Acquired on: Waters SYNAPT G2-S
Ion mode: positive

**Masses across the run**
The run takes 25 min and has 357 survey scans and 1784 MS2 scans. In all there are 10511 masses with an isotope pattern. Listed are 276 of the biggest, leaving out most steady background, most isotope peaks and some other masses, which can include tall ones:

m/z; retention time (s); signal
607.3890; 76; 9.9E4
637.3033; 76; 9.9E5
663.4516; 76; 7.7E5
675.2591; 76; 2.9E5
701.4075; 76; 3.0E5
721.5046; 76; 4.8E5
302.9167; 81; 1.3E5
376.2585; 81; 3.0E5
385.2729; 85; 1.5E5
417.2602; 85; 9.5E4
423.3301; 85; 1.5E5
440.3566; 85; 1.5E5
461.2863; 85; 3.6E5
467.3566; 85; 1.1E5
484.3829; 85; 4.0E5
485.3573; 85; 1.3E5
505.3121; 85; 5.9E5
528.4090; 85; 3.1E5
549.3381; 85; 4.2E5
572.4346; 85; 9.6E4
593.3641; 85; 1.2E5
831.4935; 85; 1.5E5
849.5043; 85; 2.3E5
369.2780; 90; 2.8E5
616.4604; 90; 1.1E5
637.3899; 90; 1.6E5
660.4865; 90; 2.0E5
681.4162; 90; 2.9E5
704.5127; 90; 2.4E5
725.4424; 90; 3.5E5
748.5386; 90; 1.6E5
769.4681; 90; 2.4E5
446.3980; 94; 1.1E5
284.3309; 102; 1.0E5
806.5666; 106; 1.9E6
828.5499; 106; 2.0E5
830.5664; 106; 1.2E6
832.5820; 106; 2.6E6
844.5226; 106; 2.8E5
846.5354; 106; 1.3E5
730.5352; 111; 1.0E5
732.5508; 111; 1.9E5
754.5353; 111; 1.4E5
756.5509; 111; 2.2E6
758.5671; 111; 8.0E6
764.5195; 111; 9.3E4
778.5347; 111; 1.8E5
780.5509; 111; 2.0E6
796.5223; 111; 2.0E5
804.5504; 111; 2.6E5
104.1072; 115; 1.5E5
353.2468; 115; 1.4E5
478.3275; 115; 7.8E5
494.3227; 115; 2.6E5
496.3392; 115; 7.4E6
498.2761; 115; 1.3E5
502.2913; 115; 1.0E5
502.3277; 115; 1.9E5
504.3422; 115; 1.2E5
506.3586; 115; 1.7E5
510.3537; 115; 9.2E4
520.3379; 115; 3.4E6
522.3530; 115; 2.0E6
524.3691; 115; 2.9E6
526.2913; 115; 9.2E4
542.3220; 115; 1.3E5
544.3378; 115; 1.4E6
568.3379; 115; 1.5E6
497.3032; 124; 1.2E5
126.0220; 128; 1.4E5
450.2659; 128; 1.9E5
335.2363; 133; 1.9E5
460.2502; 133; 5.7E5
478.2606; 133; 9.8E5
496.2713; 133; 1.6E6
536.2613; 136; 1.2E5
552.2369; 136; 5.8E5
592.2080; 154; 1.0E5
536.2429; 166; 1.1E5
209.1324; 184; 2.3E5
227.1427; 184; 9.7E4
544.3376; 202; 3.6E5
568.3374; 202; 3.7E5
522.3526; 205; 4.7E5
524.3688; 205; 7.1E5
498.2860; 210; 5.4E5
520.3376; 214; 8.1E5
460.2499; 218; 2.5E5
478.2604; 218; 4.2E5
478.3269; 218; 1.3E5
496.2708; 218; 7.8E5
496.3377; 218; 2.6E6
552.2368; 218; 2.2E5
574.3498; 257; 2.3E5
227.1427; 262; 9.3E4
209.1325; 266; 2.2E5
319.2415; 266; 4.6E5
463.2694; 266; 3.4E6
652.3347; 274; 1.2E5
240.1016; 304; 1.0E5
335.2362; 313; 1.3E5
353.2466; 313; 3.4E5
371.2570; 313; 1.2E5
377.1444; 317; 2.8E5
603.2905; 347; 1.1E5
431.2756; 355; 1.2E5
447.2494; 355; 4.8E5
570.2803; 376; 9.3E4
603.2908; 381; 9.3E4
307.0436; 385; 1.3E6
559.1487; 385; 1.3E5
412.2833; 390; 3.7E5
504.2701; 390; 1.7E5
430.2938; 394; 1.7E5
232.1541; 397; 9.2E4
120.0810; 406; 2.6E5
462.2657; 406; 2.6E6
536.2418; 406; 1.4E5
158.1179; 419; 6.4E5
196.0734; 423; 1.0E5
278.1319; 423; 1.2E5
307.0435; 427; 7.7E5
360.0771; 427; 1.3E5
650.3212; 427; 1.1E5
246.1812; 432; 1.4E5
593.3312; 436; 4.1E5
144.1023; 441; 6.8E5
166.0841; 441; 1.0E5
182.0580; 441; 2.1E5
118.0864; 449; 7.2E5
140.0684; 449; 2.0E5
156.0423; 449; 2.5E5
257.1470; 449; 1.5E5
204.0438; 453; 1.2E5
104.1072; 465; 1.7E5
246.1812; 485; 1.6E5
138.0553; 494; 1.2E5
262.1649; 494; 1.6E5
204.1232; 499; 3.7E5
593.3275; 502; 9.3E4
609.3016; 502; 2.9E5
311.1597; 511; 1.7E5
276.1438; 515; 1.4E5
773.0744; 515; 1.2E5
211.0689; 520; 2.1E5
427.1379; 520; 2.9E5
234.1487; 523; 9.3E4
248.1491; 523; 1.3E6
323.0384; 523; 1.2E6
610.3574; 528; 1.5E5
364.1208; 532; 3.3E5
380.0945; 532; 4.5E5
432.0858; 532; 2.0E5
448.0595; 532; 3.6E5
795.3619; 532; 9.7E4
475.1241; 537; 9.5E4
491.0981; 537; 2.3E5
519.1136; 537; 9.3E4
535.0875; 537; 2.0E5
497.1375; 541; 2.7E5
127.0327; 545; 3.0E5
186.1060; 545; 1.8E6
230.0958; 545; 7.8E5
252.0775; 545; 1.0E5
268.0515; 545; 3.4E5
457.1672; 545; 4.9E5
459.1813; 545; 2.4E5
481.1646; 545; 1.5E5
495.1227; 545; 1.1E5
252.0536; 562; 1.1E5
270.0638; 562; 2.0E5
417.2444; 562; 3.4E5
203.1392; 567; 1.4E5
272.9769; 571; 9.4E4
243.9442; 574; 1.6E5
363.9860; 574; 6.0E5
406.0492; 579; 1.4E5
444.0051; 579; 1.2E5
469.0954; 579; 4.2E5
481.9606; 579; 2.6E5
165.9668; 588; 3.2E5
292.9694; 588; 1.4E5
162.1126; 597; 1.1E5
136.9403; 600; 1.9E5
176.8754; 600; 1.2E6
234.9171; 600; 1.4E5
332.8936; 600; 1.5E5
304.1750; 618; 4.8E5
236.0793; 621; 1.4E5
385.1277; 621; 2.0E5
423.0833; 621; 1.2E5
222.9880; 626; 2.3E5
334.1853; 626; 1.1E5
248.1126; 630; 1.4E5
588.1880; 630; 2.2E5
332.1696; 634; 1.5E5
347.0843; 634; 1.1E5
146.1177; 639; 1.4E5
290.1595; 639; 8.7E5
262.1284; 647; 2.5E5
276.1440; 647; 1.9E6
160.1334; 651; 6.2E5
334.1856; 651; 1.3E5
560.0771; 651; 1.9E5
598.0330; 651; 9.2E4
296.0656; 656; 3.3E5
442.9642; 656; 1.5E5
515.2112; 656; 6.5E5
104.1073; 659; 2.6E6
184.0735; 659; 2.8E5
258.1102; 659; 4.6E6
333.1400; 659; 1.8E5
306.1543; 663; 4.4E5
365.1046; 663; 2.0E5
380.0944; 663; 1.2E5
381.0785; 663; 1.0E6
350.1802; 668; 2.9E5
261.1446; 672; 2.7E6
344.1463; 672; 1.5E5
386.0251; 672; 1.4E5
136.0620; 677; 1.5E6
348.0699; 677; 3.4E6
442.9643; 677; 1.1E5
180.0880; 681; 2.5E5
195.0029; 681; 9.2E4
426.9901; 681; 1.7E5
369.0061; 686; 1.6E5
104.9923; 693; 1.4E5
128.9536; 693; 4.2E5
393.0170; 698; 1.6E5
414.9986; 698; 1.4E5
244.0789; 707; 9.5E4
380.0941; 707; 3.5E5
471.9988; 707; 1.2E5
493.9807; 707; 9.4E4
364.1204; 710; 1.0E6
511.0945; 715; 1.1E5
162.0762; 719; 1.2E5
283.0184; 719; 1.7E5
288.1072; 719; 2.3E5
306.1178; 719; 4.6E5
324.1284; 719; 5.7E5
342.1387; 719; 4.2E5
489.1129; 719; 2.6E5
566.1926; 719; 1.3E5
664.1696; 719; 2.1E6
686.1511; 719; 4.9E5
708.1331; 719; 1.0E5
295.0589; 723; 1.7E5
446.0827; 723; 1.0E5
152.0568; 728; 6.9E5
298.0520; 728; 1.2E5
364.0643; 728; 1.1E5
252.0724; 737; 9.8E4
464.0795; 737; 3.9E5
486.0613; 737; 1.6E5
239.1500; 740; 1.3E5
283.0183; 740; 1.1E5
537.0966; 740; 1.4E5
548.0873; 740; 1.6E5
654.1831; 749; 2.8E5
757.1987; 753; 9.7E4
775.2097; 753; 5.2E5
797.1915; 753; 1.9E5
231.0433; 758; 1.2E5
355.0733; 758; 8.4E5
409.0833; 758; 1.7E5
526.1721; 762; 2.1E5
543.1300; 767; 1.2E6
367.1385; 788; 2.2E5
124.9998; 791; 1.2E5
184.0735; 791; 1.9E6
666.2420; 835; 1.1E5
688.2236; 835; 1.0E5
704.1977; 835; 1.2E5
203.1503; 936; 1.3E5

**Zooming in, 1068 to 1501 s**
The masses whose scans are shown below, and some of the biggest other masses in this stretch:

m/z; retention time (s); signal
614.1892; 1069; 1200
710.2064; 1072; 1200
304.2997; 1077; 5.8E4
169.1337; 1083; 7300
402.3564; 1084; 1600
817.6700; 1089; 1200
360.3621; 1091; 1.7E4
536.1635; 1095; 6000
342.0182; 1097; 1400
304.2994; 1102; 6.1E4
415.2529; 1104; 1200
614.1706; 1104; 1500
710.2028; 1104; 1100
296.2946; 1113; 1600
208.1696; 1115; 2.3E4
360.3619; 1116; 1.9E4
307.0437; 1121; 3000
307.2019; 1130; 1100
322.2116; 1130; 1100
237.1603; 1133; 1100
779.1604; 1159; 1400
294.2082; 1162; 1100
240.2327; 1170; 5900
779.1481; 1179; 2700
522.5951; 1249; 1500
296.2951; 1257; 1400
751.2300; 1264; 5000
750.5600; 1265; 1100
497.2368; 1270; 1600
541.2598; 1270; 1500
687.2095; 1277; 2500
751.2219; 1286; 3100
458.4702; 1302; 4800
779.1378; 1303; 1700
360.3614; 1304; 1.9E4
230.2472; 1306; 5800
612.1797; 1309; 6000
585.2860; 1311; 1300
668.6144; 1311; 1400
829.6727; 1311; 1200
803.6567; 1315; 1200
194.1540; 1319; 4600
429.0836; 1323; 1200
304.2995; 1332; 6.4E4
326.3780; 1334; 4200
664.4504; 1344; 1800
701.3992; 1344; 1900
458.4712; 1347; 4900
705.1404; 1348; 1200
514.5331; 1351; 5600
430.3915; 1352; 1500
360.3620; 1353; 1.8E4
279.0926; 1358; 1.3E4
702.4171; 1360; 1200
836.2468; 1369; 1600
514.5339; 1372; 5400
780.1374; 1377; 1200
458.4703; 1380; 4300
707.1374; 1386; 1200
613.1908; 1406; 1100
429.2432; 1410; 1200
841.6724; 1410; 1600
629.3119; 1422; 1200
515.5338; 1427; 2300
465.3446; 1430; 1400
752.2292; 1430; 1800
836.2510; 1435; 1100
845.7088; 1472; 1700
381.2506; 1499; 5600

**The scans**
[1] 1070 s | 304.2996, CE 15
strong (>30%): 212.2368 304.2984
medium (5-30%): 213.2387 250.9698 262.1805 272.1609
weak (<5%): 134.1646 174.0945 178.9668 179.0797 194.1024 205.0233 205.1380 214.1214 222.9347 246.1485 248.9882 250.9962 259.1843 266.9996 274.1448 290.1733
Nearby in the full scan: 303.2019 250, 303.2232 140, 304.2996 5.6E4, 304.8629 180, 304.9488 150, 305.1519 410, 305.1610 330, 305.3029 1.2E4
Tentatively Benzododecinium, CCCCCCCCCCCC[N+](C)(C)Cc1ccccc1 or a related isomer (C21H38N, [M]+). This scan alone may not settle the call.
Peak formulas, by exact mass:
- 212.2368 C14H30N+ loss of C7H8
- 304.2984 precursor

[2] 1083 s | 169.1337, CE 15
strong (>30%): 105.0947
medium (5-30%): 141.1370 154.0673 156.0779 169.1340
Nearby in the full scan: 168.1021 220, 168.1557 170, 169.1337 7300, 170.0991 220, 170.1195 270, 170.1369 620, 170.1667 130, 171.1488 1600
Ion formula C9H17N2O+; adduct and structure open. This scan alone may not settle the call. Some main peaks are unassigned, so the spectrum may be mixed.

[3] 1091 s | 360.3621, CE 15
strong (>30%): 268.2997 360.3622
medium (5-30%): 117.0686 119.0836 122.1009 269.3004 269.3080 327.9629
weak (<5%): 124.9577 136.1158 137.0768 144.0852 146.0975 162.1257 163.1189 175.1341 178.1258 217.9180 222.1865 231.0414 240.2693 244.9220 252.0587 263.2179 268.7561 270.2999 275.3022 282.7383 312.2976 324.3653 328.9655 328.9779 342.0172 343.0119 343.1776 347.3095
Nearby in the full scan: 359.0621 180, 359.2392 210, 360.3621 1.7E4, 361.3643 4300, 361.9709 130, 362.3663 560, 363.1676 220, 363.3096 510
Tentatively Cetalkonium, CCCCCCCCCCCCCCCC[N+](C)(C)Cc1ccccc1 or a related isomer (C25H46N, [M]+). Likely class: Benzene and substituted derivatives.
Peak formulas, by exact mass:
- 268.2997 C18H38N+ loss of C7H8
- 360.3622 precursor

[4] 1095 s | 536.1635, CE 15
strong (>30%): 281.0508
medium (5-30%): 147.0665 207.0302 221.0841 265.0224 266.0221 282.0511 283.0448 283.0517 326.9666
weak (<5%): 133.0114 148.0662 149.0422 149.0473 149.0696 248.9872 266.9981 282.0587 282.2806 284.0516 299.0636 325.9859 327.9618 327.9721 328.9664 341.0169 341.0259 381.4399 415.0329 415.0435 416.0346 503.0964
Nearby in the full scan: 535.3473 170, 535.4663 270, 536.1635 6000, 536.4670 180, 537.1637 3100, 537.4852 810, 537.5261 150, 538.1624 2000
Likely siloxane background ion.

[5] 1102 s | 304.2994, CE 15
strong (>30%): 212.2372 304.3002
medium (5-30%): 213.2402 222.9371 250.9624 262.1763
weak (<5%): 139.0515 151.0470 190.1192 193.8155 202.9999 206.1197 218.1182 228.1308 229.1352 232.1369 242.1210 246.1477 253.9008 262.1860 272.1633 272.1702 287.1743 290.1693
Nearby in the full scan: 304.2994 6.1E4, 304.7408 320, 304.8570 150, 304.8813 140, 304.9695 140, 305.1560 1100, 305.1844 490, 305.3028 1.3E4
Tentatively Benzododecinium, CCCCCCCCCCCC[N+](C)(C)Cc1ccccc1 or a related isomer (C21H38N, [M]+). Likely class: Benzene and substituted derivatives.
Peak formulas, by exact mass:
- 212.2372 C14H30N+ loss of C7H8
- 304.3002 precursor

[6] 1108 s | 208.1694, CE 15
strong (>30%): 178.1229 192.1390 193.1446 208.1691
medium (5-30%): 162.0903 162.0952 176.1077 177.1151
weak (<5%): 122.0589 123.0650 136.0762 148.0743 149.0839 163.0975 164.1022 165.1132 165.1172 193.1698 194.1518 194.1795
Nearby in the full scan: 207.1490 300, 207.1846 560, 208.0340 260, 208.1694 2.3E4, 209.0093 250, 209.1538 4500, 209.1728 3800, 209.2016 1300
Ion formula probably C13H22NO+. This ion alone may not settle the call.
Peak formulas, by exact mass:
- 178.1229 C11H16NO+ loss of C2H6
- 192.1390 C12H18NO+ loss of CH4
- 208.1691 precursor

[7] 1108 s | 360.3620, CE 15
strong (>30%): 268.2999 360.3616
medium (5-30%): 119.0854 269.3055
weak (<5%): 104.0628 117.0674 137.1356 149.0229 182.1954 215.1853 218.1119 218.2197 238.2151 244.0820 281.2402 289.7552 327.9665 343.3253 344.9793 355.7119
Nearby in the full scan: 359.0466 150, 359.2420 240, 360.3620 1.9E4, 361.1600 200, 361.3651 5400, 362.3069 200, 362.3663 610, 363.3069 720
Tentatively Cetalkonium, CCCCCCCCCCCCCCCC[N+](C)(C)Cc1ccccc1 or a related isomer (C25H46N, [M]+). Likely class: Benzene and substituted derivatives.
Peak formulas, by exact mass:
- 119.0854 C9H11+
- 268.2999 C18H38N+ loss of C7H8
- 360.3616 precursor

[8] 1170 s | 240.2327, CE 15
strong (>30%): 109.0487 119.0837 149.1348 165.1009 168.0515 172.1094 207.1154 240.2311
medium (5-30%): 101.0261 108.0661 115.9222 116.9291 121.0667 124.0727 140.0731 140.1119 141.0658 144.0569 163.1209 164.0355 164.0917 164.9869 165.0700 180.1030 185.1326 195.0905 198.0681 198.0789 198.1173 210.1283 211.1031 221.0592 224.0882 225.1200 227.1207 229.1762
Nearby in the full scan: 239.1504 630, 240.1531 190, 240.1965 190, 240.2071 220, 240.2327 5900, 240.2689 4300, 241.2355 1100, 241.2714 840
No formula scored well. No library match. The spectrum may be mixed.

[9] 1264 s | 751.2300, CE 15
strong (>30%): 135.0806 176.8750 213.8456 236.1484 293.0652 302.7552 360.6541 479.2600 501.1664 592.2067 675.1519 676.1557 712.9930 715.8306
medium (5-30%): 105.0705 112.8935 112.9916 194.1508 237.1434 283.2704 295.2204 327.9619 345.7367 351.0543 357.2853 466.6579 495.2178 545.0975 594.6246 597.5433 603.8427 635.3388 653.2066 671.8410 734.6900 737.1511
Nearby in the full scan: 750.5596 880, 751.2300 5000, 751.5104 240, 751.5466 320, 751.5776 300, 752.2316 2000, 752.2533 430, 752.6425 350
Fragments with one fitting formula: 135.0806 C9H11O+, 105.0705 C8H9+. No formula scored well. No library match.

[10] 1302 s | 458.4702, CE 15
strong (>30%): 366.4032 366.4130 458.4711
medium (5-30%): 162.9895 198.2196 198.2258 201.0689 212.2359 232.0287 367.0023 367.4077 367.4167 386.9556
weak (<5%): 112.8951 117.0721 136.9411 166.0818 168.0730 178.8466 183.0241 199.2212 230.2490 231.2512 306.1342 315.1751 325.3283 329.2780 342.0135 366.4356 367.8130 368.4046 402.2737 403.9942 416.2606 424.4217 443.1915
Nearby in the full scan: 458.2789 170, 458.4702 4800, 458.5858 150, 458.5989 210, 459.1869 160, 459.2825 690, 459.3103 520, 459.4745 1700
Ion formula probably C32H60N+.

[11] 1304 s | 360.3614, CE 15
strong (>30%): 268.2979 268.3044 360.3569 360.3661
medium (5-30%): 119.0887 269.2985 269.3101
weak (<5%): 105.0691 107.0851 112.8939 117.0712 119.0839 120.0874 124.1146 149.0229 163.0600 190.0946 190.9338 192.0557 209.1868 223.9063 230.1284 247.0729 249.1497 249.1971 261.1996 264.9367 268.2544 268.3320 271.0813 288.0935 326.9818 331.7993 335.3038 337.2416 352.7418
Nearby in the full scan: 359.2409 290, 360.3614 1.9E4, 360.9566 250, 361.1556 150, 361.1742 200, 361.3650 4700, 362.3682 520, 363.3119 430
Ion formula C25H46N+; adduct and structure open. This scan alone may not settle the call.

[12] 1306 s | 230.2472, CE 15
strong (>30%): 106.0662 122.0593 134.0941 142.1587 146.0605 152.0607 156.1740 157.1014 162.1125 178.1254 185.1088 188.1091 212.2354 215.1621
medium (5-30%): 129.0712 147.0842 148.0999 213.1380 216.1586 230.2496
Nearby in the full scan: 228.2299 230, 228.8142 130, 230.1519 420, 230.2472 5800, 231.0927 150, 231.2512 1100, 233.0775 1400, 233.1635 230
Ion formula probably C14H32NO+. Some main peaks are unassigned, so the spectrum may be mixed.

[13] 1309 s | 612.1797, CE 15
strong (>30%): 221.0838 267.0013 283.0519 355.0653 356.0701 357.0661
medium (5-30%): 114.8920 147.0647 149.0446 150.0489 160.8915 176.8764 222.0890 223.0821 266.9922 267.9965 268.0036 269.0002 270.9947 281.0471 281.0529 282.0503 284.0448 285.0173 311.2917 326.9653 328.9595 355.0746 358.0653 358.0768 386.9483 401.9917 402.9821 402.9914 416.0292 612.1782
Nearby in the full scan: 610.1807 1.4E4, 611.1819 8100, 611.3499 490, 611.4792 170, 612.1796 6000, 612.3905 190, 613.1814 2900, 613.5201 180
Likely siloxane background ion. This scan alone may not settle the call.

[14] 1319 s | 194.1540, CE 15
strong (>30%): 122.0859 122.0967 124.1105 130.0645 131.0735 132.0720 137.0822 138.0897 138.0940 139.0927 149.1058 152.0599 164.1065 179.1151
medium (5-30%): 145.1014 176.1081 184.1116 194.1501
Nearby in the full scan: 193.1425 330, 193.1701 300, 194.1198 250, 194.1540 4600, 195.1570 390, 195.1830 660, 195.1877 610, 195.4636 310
Ion formula probably C12H20NO+. This scan alone may not settle the call. Some main peaks are unassigned, so the spectrum may be mixed.

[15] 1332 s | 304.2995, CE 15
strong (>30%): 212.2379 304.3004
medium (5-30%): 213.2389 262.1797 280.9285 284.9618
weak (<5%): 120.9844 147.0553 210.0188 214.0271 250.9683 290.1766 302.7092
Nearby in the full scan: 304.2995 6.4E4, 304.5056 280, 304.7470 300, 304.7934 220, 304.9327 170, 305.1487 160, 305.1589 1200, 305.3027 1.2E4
Tentatively Benzododecinium, CCCCCCCCCCCC[N+](C)(C)Cc1ccccc1 or a related isomer (C21H38N, [M]+). Likely class: Benzene and substituted derivatives.
Peak formulas, by exact mass:
- 212.2379 C14H30N+ loss of C7H8
- 304.3004 precursor

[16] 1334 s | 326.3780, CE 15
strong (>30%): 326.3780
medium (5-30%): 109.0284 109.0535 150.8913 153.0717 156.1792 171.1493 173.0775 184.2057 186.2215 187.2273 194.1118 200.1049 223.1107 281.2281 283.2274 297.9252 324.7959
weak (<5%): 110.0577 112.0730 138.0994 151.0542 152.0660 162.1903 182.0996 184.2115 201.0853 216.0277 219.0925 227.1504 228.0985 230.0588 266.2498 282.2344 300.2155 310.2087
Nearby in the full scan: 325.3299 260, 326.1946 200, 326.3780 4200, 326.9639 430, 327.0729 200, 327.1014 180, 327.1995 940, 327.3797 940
Ion formula probably C22H48N+.

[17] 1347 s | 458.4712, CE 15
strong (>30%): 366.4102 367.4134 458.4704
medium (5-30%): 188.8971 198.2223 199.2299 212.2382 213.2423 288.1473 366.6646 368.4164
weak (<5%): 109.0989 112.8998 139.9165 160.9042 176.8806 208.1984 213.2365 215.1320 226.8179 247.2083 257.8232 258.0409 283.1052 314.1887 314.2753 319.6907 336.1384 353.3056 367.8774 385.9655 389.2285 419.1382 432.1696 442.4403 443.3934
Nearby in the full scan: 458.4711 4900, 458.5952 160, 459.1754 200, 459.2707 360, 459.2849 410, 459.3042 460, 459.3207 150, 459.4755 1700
Tentatively benzyl-didodecyl-methylazanium, CCCCCCCCCCCC[N+](C)(CCCCCCCCCCCC)Cc1ccccc1 or a related isomer (C32H60N, [M]+).
Peak formulas, by exact mass:
- 198.2223 C13H28N+
- 212.2382 C14H30N+
- 366.4102 C25H52N+ loss of C7H8
- 458.4704 precursor

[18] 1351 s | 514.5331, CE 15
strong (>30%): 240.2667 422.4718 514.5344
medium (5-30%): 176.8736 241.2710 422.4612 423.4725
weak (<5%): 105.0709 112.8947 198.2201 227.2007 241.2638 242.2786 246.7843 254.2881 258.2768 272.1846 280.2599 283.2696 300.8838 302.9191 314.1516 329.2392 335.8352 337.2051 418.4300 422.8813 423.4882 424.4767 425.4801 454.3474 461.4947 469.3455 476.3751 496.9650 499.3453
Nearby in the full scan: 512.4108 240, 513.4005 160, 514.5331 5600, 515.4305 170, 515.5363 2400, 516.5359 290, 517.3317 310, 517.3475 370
Ion formula probably C36H68N+.

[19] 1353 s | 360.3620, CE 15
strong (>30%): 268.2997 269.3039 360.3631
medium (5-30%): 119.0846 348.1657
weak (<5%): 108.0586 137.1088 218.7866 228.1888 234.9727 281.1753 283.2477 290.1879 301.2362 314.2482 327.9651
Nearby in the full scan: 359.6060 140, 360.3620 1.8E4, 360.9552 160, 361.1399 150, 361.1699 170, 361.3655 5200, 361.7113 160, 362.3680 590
Tentatively Cetalkonium, CCCCCCCCCCCCCCCC[N+](C)(C)Cc1ccccc1 or a related isomer (C25H46N, [M]+). Likely class: Benzene and substituted derivatives.
Peak formulas, by exact mass:
- 268.2997 C18H38N+ loss of C7H8
- 360.3631 precursor

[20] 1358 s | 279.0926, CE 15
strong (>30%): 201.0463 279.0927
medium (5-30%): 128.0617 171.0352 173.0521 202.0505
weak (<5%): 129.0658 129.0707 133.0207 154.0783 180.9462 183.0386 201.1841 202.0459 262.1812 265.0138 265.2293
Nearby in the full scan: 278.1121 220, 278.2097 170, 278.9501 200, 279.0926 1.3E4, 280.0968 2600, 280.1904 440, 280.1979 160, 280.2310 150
Tentatively Triphenylphosphine oxide, O=P(c1ccccc1)(c1ccccc1)c1ccccc1 (C18H15OP, [M+H]+). Likely class: Benzene and substituted derivatives.
Possible structures for C18H15OP [M+H]+ (probability):
- Triphenylphosphine oxide, O=P(c1ccccc1)(c1ccccc1)c1ccccc1 (0.68)
- other (0.32)
Peak formulas, by exact mass:
- 201.0463 C12H10OP+ loss of C6H6
- 279.0927 precursor

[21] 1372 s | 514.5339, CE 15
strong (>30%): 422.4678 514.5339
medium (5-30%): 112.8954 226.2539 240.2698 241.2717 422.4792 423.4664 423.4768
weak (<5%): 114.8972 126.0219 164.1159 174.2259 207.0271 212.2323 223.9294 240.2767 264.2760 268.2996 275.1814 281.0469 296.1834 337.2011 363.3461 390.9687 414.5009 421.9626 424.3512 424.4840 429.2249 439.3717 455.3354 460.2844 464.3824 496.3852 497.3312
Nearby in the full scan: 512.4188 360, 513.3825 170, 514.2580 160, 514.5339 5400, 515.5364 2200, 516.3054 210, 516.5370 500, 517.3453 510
Ion formula probably C36H68N+. This scan alone may not settle the call.

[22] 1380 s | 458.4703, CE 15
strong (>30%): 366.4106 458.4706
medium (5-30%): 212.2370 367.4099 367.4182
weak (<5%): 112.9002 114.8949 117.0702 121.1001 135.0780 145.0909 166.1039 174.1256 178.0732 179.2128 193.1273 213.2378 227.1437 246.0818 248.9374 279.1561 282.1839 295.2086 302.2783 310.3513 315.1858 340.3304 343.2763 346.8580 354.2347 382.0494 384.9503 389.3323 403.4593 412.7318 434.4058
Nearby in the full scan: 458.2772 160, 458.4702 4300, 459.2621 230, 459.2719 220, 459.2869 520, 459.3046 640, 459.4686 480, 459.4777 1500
Tentatively benzyl-didodecyl-methylazanium, CCCCCCCCCCCC[N+](C)(CCCCCCCCCCCC)Cc1ccccc1 or a related isomer (C32H60N, [M]+). Likely class: Benzene and substituted derivatives.
Peak formulas, by exact mass:
- 117.0702 C9H9+
- 212.2370 C14H30N+
- 366.4106 C25H52N+ loss of C7H8
- 458.4706 precursor

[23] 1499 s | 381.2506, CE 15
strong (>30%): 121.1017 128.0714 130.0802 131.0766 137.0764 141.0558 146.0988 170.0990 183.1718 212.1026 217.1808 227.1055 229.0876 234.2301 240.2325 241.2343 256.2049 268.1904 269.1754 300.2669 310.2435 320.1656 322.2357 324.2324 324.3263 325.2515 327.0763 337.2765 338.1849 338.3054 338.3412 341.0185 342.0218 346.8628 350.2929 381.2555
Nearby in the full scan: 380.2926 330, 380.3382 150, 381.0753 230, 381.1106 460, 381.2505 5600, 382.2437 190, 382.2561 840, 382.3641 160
Mass differences fit C2H8NO4P to 240.2325. Fragments with one fitting formula: 128.0714 C6H10NO2+, 121.1017 C9H13+. No formula scored well. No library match.

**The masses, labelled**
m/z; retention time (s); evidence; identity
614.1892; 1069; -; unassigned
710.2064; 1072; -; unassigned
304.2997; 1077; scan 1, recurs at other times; tentatively Benzododecinium or an isomer, C21H38N [M]+, usually a lab contaminant (perhaps background, or a peak's tail)
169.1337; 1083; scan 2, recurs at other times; probably C9H17N2O+ (the spectrum may be mixed) (perhaps background, or a peak's tail)
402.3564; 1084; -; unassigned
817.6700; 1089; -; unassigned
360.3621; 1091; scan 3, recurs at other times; tentatively Cetalkonium or an isomer, C25H46N [M]+, usually a lab contaminant (perhaps background, or a peak's tail)
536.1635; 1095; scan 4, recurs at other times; probably a siloxane background ion (perhaps background, or a peak's tail)
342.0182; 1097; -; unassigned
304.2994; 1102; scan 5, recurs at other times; tentatively Benzododecinium or an isomer, C21H38N [M]+, usually a lab contaminant (perhaps background, or a peak's tail)
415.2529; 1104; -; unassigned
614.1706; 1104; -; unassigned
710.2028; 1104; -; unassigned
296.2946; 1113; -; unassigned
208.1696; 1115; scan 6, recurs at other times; tentatively C13H22NO+ (perhaps background, or a peak's tail)
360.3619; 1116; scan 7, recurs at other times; tentatively Cetalkonium or an isomer, C25H46N [M]+, usually a lab contaminant (perhaps background, or a peak's tail)
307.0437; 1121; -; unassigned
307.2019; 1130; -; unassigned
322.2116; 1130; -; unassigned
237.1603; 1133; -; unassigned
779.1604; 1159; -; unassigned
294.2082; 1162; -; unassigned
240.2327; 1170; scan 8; unassigned
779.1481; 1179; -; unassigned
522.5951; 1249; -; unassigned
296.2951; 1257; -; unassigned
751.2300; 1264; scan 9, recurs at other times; unassigned (perhaps background, or a peak's tail)
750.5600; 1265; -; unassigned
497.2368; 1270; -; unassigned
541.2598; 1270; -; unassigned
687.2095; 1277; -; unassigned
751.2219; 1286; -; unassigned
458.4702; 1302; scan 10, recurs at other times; tentatively C32H60N+ (perhaps background, or a peak's tail)
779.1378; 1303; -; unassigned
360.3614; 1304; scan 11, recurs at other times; probably C25H46N+ (perhaps background, or a peak's tail)
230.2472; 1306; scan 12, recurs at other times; tentatively C14H32NO+ (the spectrum may be mixed) (perhaps background, or a peak's tail)
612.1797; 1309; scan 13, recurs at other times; probably a siloxane background ion (perhaps background, or a peak's tail)
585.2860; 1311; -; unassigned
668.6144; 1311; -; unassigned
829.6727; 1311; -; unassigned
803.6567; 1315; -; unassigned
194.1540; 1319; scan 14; tentatively C12H20NO+ (the spectrum may be mixed)
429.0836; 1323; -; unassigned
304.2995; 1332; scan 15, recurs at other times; tentatively Benzododecinium or an isomer, C21H38N [M]+, usually a lab contaminant (perhaps background, or a peak's tail)
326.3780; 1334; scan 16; tentatively C22H48N+
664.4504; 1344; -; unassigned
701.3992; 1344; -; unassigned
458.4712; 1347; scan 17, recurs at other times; tentatively benzyl-didodecyl-methylazanium or an isomer, C32H60N [M]+, usually a lab contaminant (perhaps background, or a peak's tail)
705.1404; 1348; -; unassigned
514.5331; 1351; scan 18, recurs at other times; tentatively C36H68N+ (perhaps background, or a peak's tail)
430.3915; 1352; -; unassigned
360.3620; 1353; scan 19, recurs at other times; tentatively Cetalkonium or an isomer, C25H46N [M]+, usually a lab contaminant (perhaps background, or a peak's tail)
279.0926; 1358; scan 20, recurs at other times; tentatively Triphenylphosphine oxide, C18H15OP [M+H]+, usually a lab contaminant (perhaps background, or a peak's tail)
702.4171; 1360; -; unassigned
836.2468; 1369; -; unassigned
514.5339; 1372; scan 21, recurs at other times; tentatively C36H68N+ (perhaps background, or a peak's tail)
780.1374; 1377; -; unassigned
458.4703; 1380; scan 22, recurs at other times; tentatively benzyl-didodecyl-methylazanium or an isomer, C32H60N [M]+, usually a lab contaminant (perhaps background, or a peak's tail)
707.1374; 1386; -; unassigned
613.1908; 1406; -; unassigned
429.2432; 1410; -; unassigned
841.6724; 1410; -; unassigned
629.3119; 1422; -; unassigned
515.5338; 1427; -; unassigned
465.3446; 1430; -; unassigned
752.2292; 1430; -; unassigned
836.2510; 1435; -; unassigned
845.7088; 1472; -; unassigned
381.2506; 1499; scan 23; unassigned